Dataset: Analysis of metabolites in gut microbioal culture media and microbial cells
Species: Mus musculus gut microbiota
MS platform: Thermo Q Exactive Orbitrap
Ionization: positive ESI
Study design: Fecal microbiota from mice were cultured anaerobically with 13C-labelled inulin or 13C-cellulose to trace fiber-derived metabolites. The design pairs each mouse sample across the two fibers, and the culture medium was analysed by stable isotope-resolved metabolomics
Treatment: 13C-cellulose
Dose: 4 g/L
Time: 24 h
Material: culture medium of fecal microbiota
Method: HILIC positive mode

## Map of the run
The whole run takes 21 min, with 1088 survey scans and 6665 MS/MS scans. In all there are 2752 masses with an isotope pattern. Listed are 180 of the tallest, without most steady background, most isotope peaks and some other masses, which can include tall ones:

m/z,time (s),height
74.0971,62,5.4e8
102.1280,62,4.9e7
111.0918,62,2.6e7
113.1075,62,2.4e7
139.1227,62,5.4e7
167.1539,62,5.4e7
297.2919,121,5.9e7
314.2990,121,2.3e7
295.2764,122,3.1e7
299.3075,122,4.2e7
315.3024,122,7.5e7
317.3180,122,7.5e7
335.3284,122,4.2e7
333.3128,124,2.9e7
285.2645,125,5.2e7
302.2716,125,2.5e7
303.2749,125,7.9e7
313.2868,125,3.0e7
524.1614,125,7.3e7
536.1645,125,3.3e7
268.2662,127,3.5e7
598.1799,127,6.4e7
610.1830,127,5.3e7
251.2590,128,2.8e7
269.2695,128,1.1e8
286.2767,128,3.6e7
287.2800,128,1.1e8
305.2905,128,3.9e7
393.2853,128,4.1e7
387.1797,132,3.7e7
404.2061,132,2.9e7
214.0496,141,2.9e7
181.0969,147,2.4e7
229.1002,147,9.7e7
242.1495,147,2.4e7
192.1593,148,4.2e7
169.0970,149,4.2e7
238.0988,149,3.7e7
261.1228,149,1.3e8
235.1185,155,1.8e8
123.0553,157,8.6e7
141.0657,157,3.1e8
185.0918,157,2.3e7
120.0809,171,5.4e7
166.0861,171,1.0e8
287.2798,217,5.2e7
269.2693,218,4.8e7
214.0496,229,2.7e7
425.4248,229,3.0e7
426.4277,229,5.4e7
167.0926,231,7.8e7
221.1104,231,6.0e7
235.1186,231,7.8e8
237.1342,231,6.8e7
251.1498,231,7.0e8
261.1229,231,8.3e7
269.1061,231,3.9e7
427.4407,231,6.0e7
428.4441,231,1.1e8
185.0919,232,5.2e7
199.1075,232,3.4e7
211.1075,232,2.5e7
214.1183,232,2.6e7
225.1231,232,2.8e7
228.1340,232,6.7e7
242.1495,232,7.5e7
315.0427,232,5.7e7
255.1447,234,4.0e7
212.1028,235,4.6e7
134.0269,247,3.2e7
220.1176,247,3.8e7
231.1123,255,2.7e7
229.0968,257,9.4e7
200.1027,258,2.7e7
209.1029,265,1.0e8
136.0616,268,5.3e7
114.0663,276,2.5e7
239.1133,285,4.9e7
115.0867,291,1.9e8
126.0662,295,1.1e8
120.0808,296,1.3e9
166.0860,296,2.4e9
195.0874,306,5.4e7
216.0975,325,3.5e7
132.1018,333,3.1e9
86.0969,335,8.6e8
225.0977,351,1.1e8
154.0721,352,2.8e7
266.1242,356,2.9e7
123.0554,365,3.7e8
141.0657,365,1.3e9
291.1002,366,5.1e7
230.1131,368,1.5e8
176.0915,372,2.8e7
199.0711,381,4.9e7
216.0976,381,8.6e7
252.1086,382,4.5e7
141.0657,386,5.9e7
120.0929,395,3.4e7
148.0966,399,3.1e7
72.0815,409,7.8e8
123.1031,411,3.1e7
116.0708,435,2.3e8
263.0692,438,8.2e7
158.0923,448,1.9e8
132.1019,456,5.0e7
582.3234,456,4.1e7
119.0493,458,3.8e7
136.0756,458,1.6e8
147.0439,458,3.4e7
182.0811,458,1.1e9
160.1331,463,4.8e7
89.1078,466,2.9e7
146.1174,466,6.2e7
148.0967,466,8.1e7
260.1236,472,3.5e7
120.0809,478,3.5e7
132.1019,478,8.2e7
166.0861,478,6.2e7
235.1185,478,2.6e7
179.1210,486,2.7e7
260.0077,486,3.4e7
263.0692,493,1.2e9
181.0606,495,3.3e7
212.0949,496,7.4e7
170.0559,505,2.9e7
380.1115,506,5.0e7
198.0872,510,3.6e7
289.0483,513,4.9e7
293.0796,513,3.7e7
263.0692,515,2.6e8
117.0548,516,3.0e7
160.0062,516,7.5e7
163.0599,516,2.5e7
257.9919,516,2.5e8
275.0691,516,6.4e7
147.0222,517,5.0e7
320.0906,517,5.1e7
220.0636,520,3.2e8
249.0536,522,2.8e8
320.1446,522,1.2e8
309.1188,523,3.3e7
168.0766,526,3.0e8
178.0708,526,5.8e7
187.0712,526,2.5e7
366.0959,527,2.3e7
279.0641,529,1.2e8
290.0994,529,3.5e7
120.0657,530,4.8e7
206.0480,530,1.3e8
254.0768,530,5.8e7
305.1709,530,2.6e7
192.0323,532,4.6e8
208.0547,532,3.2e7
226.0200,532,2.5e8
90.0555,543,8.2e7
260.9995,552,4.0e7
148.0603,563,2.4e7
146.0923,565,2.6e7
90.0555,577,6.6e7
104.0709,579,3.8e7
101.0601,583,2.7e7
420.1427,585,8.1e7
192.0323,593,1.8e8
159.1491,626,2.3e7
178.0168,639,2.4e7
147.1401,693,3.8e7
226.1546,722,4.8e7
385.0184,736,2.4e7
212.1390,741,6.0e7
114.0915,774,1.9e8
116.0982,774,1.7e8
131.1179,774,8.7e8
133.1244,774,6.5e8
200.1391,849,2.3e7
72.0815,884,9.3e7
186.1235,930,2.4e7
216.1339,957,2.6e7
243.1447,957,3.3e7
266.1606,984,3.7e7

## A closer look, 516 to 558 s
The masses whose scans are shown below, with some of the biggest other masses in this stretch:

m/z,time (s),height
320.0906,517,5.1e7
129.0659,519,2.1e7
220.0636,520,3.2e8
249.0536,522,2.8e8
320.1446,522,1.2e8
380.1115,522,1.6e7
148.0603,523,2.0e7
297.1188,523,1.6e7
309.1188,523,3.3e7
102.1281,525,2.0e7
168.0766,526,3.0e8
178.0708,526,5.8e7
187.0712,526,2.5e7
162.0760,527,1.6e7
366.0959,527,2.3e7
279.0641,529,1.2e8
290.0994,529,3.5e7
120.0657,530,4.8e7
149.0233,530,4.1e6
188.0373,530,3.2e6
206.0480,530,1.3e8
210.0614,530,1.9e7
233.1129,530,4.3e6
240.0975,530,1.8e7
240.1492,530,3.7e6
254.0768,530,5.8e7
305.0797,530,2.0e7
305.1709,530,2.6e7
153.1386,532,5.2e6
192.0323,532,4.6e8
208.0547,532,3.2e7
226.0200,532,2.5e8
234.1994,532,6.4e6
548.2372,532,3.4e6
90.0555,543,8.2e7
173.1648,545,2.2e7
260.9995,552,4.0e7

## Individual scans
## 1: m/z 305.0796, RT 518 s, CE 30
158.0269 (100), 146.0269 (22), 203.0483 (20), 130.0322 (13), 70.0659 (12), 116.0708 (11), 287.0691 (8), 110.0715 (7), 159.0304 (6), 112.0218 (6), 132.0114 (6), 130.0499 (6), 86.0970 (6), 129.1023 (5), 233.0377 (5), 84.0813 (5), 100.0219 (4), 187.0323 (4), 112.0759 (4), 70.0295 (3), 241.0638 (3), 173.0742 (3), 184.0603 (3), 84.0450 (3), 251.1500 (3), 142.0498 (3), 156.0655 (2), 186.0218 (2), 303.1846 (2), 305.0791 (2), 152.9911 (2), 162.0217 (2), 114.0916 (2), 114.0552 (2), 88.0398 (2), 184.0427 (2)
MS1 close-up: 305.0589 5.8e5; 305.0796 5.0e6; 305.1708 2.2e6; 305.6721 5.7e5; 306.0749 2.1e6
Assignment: Likely formula C11H16N2O6S ([M+H]+, ion C11H17N2O6S+). Likely class: Carboxylic acids and derivatives.
Peak assignments:
- m/z 305.0791 C11H17N2O6S+ precursor
- m/z 287.0691 C11H15N2O5S+ (H2O lost)
- m/z 233.0377 C11H9N2O2S+
- m/z 203.0483 C7H11N2O3S+
- m/z 187.0323 C10H7N2S+
- m/z 158.0269 C6H8NO2S+
- m/z 146.0269 C5H8NO2S+
- m/z 132.0114 C4H6NO2S+
- m/z 130.0499 C5H8NO3+
- m/z 130.0322 C5H8NOS+
- m/z 129.1023 C6H13N2O+
- m/z 116.0708 C5H10NO2+
- m/z 112.0218 C5H6NS+
- m/z 100.0219 C4H6NS+
- m/z 86.0970 C5H12N+
- m/z 84.0813 C5H10N+
- m/z 70.0659 C4H8N+

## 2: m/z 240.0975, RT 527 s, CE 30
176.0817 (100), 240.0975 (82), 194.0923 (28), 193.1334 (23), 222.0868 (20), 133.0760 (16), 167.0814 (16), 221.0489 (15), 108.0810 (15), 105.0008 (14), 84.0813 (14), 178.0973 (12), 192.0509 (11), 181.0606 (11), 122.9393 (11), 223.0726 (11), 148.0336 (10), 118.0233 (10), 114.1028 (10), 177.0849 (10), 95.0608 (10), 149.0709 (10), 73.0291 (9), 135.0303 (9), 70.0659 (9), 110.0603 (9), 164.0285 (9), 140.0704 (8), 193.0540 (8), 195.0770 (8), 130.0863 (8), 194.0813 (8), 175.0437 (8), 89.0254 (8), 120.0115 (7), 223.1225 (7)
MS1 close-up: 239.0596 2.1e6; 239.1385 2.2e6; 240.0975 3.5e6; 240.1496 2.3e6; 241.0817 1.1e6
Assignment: The ion is C10H14N3O4+. Likely class: Carboxylic acids and derivatives.
Peak assignments:
- m/z 240.0975 C10H14N3O4+ precursor
- m/z 223.0726 C10H11N2O4+ (NH3 lost)
- m/z 222.0868 C10H12N3O3+ (H2O lost)
- m/z 195.0770 C9H11N2O3+ (CH3NO lost)
- m/z 194.0923 C9H12N3O2+ (CH2O2 lost)
- m/z 181.0606 C8H9N2O3+ (C2H5NO lost)
- m/z 178.0973 C9H12N3O+ (CH2O3 lost)
- m/z 176.0817 C9H10N3O+ (CH2O2 + H2O lost)
- m/z 167.0814 C8H11N2O2+ (C2H3NO2 lost)
- m/z 149.0709 C8H9N2O+ (C2H5NO3 lost)
- m/z 140.0704 C7H10NO2+
- m/z 133.0760 C8H9N2+
- m/z 130.0863 C6H12NO2+
- m/z 110.0603 C6H8NO+
- m/z 108.0810 C7H10N+
- m/z 95.0608 C5H7N2+
- m/z 84.0813 C5H10N+
- m/z 73.0291 C3H5O2+
- m/z 70.0659 C4H8N+

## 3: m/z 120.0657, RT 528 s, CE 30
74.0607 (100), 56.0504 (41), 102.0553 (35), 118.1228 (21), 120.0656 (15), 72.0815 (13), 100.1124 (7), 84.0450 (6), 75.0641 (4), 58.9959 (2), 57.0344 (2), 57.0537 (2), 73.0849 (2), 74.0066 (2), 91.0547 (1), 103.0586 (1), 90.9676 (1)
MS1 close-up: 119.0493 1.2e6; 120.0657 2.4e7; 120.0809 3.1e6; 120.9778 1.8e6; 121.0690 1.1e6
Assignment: Best ion formula, uncertain: C4H10NO3+. Another ion of the same compound would help confirm this.
Peak assignments:
- m/z 120.0656 C4H10NO3+ precursor
- m/z 102.0553 C4H8NO2+ (H2O lost)
- m/z 84.0450 C4H6NO+ (2 H2O lost)
- m/z 74.0607 C3H8NO+ (CH2O2 lost)
- m/z 56.0504 C3H6N+ (CH2O2 + H2O lost)

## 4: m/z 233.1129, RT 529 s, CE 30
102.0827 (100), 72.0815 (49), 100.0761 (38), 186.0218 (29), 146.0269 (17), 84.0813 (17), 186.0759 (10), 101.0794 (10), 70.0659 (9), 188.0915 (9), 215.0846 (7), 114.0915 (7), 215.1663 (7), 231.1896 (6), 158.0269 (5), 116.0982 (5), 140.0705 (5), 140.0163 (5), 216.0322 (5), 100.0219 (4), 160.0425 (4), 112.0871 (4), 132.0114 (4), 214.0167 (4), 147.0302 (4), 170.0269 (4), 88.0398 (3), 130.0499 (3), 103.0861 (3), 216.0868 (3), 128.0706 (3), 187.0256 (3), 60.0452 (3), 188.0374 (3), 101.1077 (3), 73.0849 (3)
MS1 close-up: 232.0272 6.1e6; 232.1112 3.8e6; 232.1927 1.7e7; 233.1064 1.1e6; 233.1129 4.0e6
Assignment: Best ion formula, uncertain: C9H17N2O5+. The spectrum may be mixed.

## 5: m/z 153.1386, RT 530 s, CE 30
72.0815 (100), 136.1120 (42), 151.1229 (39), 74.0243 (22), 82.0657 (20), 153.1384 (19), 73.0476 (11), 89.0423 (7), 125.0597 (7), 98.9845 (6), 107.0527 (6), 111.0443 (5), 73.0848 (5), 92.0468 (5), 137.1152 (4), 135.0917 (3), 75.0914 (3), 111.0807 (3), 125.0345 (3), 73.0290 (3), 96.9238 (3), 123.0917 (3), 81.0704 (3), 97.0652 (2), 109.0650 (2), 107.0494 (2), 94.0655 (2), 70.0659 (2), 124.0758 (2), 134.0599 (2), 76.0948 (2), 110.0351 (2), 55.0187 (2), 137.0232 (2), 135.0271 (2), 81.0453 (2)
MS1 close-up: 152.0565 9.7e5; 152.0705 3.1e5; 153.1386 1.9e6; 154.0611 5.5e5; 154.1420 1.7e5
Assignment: The ion is C9H17N2+.
Peak assignments:
- m/z 153.1384 C9H17N2+ precursor
- m/z 136.1120 C9H14N+ (NH3 lost)
- m/z 82.0657 C5H8N+ (C4H9N lost)
- m/z 72.0815 C4H10N+ (C5H7N lost)

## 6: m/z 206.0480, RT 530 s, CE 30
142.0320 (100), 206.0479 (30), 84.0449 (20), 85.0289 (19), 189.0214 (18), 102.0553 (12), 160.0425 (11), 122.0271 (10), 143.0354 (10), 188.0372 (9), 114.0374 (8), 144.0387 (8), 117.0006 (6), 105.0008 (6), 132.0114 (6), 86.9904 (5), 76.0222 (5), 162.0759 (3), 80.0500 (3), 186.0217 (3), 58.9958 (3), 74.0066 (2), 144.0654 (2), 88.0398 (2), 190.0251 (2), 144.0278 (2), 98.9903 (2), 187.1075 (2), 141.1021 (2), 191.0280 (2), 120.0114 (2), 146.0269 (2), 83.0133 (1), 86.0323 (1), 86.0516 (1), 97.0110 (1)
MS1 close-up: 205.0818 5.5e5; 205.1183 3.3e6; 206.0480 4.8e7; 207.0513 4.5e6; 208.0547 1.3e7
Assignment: Likely formula C7H11NO4S ([M+H]+, ion C7H12NO4S+).
Possible structures for C7H11NO4S [M+H]+ (probability):
- O=C(O)CCC1NC(C(=O)O)CS1 (in silico): 0.08
- O=C(O)CC1CNC(C(=O)O)CS1 (in silico): 0.04
- NC(CSC1COC(=O)C1)C(=O)O (in silico): 0.03
- something else: 0.85
Peak assignments:
- m/z 206.0479 C7H12NO4S+ precursor
- m/z 189.0214 C7H9O4S+ (NH3 lost)
- m/z 188.0372 C7H10NO3S+ (H2O lost)
- m/z 160.0425 C6H10NO2S+ (CH2O2 lost)
- m/z 142.0320 C6H8NOS+ (CH2O2 + H2O lost)
- m/z 132.0114 C4H6NO2S+ (C3H6O2 lost)
- m/z 122.0271 C3H8NO2S+ (C4H4O2 lost)
- m/z 117.0006 C4H5O2S+ (C3H7NO2 lost)
- m/z 114.0374 C5H8NS+ (C2H4O4 lost)
- m/z 105.0008 C3H5O2S+
- m/z 102.0553 C4H8NO2+
- m/z 86.9904 C3H3OS+
- m/z 85.0289 C4H5O2+
- m/z 84.0449 C4H6NO+
- m/z 76.0222 C2H6NS+

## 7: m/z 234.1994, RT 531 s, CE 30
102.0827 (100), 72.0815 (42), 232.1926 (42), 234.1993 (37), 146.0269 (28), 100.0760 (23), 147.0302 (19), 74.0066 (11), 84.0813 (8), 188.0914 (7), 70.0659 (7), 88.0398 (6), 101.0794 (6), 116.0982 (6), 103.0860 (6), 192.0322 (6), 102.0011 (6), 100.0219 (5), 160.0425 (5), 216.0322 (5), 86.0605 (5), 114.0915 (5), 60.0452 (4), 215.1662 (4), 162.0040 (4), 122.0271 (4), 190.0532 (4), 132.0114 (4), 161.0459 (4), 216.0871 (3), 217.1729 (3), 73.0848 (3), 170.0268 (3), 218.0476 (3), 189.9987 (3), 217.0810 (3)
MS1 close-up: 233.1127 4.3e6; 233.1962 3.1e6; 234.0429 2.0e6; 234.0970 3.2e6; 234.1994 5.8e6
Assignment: By mass alone: 72.0815 C4H10N+. No confident formula. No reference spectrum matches. The spectrum may be mixed.

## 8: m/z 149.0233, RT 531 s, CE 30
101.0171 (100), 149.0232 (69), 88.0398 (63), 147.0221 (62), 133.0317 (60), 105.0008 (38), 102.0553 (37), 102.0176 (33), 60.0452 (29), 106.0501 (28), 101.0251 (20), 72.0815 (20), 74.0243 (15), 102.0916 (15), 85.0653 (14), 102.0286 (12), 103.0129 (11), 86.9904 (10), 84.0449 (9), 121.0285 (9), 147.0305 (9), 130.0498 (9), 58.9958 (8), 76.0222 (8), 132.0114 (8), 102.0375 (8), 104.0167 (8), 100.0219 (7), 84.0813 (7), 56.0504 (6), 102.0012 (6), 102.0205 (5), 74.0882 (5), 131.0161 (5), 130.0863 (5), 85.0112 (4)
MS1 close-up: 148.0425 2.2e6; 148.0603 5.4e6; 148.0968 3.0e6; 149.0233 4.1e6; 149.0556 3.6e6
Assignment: Best ion formula, uncertain: C8H5O3+. Possibly formed in the source. Some main peaks are unassigned, so the spectrum may be mixed. The spectrum may be mixed.

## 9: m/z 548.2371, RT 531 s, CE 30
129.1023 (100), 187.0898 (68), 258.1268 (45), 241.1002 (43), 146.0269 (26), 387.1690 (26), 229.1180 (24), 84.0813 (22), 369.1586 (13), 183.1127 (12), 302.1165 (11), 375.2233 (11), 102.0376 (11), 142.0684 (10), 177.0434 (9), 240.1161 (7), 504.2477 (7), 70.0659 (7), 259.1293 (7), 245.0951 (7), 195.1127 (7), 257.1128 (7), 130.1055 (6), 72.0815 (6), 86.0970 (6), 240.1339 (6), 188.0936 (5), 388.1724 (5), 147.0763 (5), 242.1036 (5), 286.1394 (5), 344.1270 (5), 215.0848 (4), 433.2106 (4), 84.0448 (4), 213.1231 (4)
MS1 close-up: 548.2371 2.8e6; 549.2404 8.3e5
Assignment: By mass alone: 147.0763 C5H11N2O3+, 129.1023 C6H13N2O+, 86.0970 C5H12N+, 84.0813 C5H10N+, 72.0815 C4H10N+, 70.0659 C4H8N+. Often a marker: 84.0813 (lysine or pipecolate immonium); isomers are possible. No confident formula. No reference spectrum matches.

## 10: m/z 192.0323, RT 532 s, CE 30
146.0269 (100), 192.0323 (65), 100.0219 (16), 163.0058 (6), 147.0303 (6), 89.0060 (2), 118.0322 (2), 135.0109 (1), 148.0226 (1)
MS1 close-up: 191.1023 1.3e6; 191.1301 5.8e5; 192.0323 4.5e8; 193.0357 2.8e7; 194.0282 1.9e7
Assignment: The ion is C6H10NO4S+. Likely class: Carboxylic acids and derivatives.
Peak assignments:
- m/z 192.0323 C6H10NO4S+ precursor
- m/z 163.0058 C5H7O4S+ (CH3N lost)
- m/z 146.0269 C5H8NO2S+ (CH2O2 lost)
- m/z 100.0219 C4H6NS+ (C2H4O4 lost)

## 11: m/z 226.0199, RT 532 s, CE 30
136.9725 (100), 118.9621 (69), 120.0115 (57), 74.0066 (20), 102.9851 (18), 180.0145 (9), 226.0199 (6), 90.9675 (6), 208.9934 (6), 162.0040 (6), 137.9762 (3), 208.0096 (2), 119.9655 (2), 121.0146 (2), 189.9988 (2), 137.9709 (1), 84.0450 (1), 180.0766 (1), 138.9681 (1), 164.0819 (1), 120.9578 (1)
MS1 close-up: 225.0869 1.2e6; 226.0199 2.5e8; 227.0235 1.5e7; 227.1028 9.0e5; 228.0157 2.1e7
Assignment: The ion is C6H12NO4S2+. Likely class: Carboxylic acids and derivatives.
Peak assignments:
- m/z 226.0199 C6H12NO4S2+ precursor
- m/z 208.9934 C6H9O4S2+ (NH3 lost)
- m/z 180.0145 C5H10NO2S2+ (CH2O2 lost)
- m/z 162.0040 C5H8NOS2+ (CH2O2 + H2O lost)
- m/z 136.9725 C3H5O2S2+ (C3H7NO2 lost)
- m/z 120.0115 C3H6NO2S+
- m/z 118.9621 C3H3OS2+
- m/z 102.9851 C3H3O2S+
- m/z 90.9675 C2H3S2+
- m/z 74.0066 C2H4NS+

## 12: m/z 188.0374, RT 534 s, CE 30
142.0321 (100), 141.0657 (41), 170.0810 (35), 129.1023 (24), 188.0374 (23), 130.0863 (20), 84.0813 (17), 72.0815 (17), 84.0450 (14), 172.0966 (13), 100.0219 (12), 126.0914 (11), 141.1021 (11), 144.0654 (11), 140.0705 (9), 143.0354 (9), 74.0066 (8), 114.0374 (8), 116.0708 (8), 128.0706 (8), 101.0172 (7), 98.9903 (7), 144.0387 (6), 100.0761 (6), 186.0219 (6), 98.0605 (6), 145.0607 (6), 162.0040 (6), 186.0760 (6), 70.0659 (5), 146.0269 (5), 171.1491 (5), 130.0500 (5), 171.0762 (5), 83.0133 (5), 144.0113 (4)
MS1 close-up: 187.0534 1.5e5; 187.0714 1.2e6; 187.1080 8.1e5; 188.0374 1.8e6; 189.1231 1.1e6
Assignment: Elutes with scan 6, and together they fit one molecule, C7H11NO4S, as [M+H]+ there and [M+H-H2O]+ here. That would make the ion C7H10NO3S+.
Peak assignments:
- m/z 188.0374 C7H10NO3S+ precursor
- m/z 146.0269 C5H8NO2S+ (C2H2O lost)
- m/z 144.0654 C6H10NO3+ (CS lost)
- m/z 144.0113 C5H6NO2S+ (C2H4O lost)
- m/z 142.0321 C6H8NOS+ (CH2O2 lost)
- m/z 140.0705 C7H10NO2+ (OS lost)
- m/z 130.0500 C5H8NO3+ (C2H2S lost)
- m/z 128.0706 C6H10NO2+ (COS lost)
- m/z 116.0708 C5H10NO2+ (C2OS lost)
- m/z 114.0374 C5H8NS+ (C2H2O3 lost)
- m/z 100.0761 C5H10NO+ (C2O2S lost)
- m/z 100.0219 C4H6NS+ (C3H4O3 lost)
- m/z 98.9903 C4H3OS+ (C3H7NO2 lost)
- m/z 98.0605 C5H8NO+ (C2H2O2S lost)
- m/z 84.0813 C5H10N+
- m/z 84.0450 C4H6NO+
- m/z 83.0133 C4H3O2+
- m/z 74.0066 C2H4NS+
- m/z 72.0815 C4H10N+
- m/z 70.0659 C4H8N+

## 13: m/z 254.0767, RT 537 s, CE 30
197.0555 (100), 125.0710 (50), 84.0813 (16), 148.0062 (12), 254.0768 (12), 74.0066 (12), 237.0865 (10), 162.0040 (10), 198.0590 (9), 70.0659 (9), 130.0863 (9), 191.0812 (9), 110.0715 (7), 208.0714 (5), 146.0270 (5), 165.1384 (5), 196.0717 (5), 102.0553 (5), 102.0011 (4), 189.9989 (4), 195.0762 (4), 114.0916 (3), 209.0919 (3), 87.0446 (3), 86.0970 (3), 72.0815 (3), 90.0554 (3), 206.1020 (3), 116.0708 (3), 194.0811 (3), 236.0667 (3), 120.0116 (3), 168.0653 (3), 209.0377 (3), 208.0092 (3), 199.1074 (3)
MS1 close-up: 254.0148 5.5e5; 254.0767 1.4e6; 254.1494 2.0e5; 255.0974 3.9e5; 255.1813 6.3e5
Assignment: Likely formula C10H11N3O5 ([M+H]+, ion C10H12N3O5+). This scan alone may not settle the call.
Possible structures for C10H11N3O5 [M+H]+ (probability):
- O=C(O)CNC(=O)c1c(O)nc2n(c1=O)CCC2 (in silico): 0.11
- something else: 0.89
Peak assignments:
- m/z 254.0768 C10H12N3O5+ precursor
- m/z 208.0714 C9H10N3O3+ (CH2O2 lost)
- m/z 197.0555 C8H9N2O4+ (C2H3NO lost)
- m/z 196.0717 C8H10N3O3+ (C2H2O2 lost)
- m/z 125.0710 C6H9N2O+
- m/z 110.0715 C5H8N3+
- m/z 102.0553 C4H8NO2+
- m/z 70.0659 C4H8N+

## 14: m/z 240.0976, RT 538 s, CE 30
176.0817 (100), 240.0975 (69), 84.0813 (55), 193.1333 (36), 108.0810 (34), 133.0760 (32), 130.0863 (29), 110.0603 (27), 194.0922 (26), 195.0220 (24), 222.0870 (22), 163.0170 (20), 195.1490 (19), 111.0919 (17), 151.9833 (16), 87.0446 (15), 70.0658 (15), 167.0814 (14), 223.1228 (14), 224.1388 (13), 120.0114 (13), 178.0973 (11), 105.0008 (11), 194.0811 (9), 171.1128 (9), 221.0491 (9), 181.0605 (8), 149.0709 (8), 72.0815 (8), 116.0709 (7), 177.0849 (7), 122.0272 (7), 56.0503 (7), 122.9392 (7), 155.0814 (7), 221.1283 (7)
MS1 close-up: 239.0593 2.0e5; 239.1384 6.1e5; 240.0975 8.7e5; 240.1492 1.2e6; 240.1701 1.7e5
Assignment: Likely formula C10H13N3O4 ([M+H]+, ion C10H14N3O4+). The spectrum may be mixed.
Peak assignments:
- m/z 240.0975 C10H14N3O4+ precursor
- m/z 222.0870 C10H12N3O3+ (H2O lost)
- m/z 194.0922 C9H12N3O2+ (CH2O2 lost)
- m/z 181.0605 C8H9N2O3+ (C2H5NO lost)
- m/z 178.0973 C9H12N3O+ (CH2O3 lost)
- m/z 176.0817 C9H10N3O+ (CH2O2 + H2O lost)
- m/z 167.0814 C8H11N2O2+ (C2H3NO2 lost)
- m/z 155.0814 C7H11N2O2+ (C3H3NO2 lost)
- m/z 149.0709 C8H9N2O+ (C2H5NO3 lost)
- m/z 133.0760 C8H9N2+
- m/z 130.0863 C6H12NO2+
- m/z 116.0709 C5H10NO2+
- m/z 111.0919 C6H11N2+
- m/z 110.0603 C6H8NO+
- m/z 108.0810 C7H10N+
- m/z 87.0446 C4H7O2+
- m/z 84.0813 C5H10N+
- m/z 72.0815 C4H10N+
- m/z 70.0658 C4H8N+
- m/z 56.0503 C3H6N+

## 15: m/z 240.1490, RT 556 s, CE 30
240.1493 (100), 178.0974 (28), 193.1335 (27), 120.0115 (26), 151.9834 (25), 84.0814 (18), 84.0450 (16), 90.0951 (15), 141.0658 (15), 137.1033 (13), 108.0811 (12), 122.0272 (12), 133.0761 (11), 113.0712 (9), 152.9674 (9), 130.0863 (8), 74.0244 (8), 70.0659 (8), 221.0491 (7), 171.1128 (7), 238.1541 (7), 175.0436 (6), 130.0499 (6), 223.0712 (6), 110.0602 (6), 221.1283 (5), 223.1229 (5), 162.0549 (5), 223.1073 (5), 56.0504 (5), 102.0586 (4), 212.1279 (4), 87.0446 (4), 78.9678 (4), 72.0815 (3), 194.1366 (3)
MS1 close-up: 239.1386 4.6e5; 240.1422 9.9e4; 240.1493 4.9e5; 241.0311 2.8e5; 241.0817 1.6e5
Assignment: Best ion formula, uncertain: C15H18N3+. Some main peaks are unassigned, so the spectrum may be mixed.

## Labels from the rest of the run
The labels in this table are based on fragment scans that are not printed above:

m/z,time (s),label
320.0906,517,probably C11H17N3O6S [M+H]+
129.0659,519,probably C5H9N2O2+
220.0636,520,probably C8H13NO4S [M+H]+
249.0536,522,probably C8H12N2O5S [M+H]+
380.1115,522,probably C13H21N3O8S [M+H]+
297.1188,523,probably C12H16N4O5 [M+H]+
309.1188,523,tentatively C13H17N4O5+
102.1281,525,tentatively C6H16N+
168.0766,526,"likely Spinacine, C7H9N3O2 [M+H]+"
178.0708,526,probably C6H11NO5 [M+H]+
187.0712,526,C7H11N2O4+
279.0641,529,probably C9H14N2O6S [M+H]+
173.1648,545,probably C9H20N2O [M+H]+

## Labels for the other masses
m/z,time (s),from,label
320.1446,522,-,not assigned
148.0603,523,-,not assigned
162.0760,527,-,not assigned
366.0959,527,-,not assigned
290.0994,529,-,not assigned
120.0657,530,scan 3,tentatively C4H10NO3+
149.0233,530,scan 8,tentatively C8H5O3+ (the spectrum may be mixed)
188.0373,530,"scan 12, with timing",probably [M+H-H2O]+ of the molecule that gives 206.0480 (C7H11NO4S)
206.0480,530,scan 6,probably C7H11NO4S [M+H]+
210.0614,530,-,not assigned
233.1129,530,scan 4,tentatively C9H17N2O5+ (the spectrum may be mixed)
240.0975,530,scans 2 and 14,probably C10H13N3O4 [M+H]+ (the spectrum may be mixed)
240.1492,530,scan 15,tentatively C15H18N3+ (the spectrum may be mixed)
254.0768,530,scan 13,probably C10H11N3O5 [M+H]+
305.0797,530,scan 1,probably C11H16N2O6S [M+H]+
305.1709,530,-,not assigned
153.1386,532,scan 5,C9H17N2+
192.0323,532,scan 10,C6H10NO4S+
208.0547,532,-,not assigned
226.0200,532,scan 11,C6H12NO4S2+
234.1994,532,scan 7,not assigned
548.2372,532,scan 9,not assigned
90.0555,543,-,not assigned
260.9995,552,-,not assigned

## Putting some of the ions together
- At 530 s, 2 masses probably come from one molecule, C7H11NO4S: 206.0480 [M+H]+ and 188.0373 [M+H-H2O]+.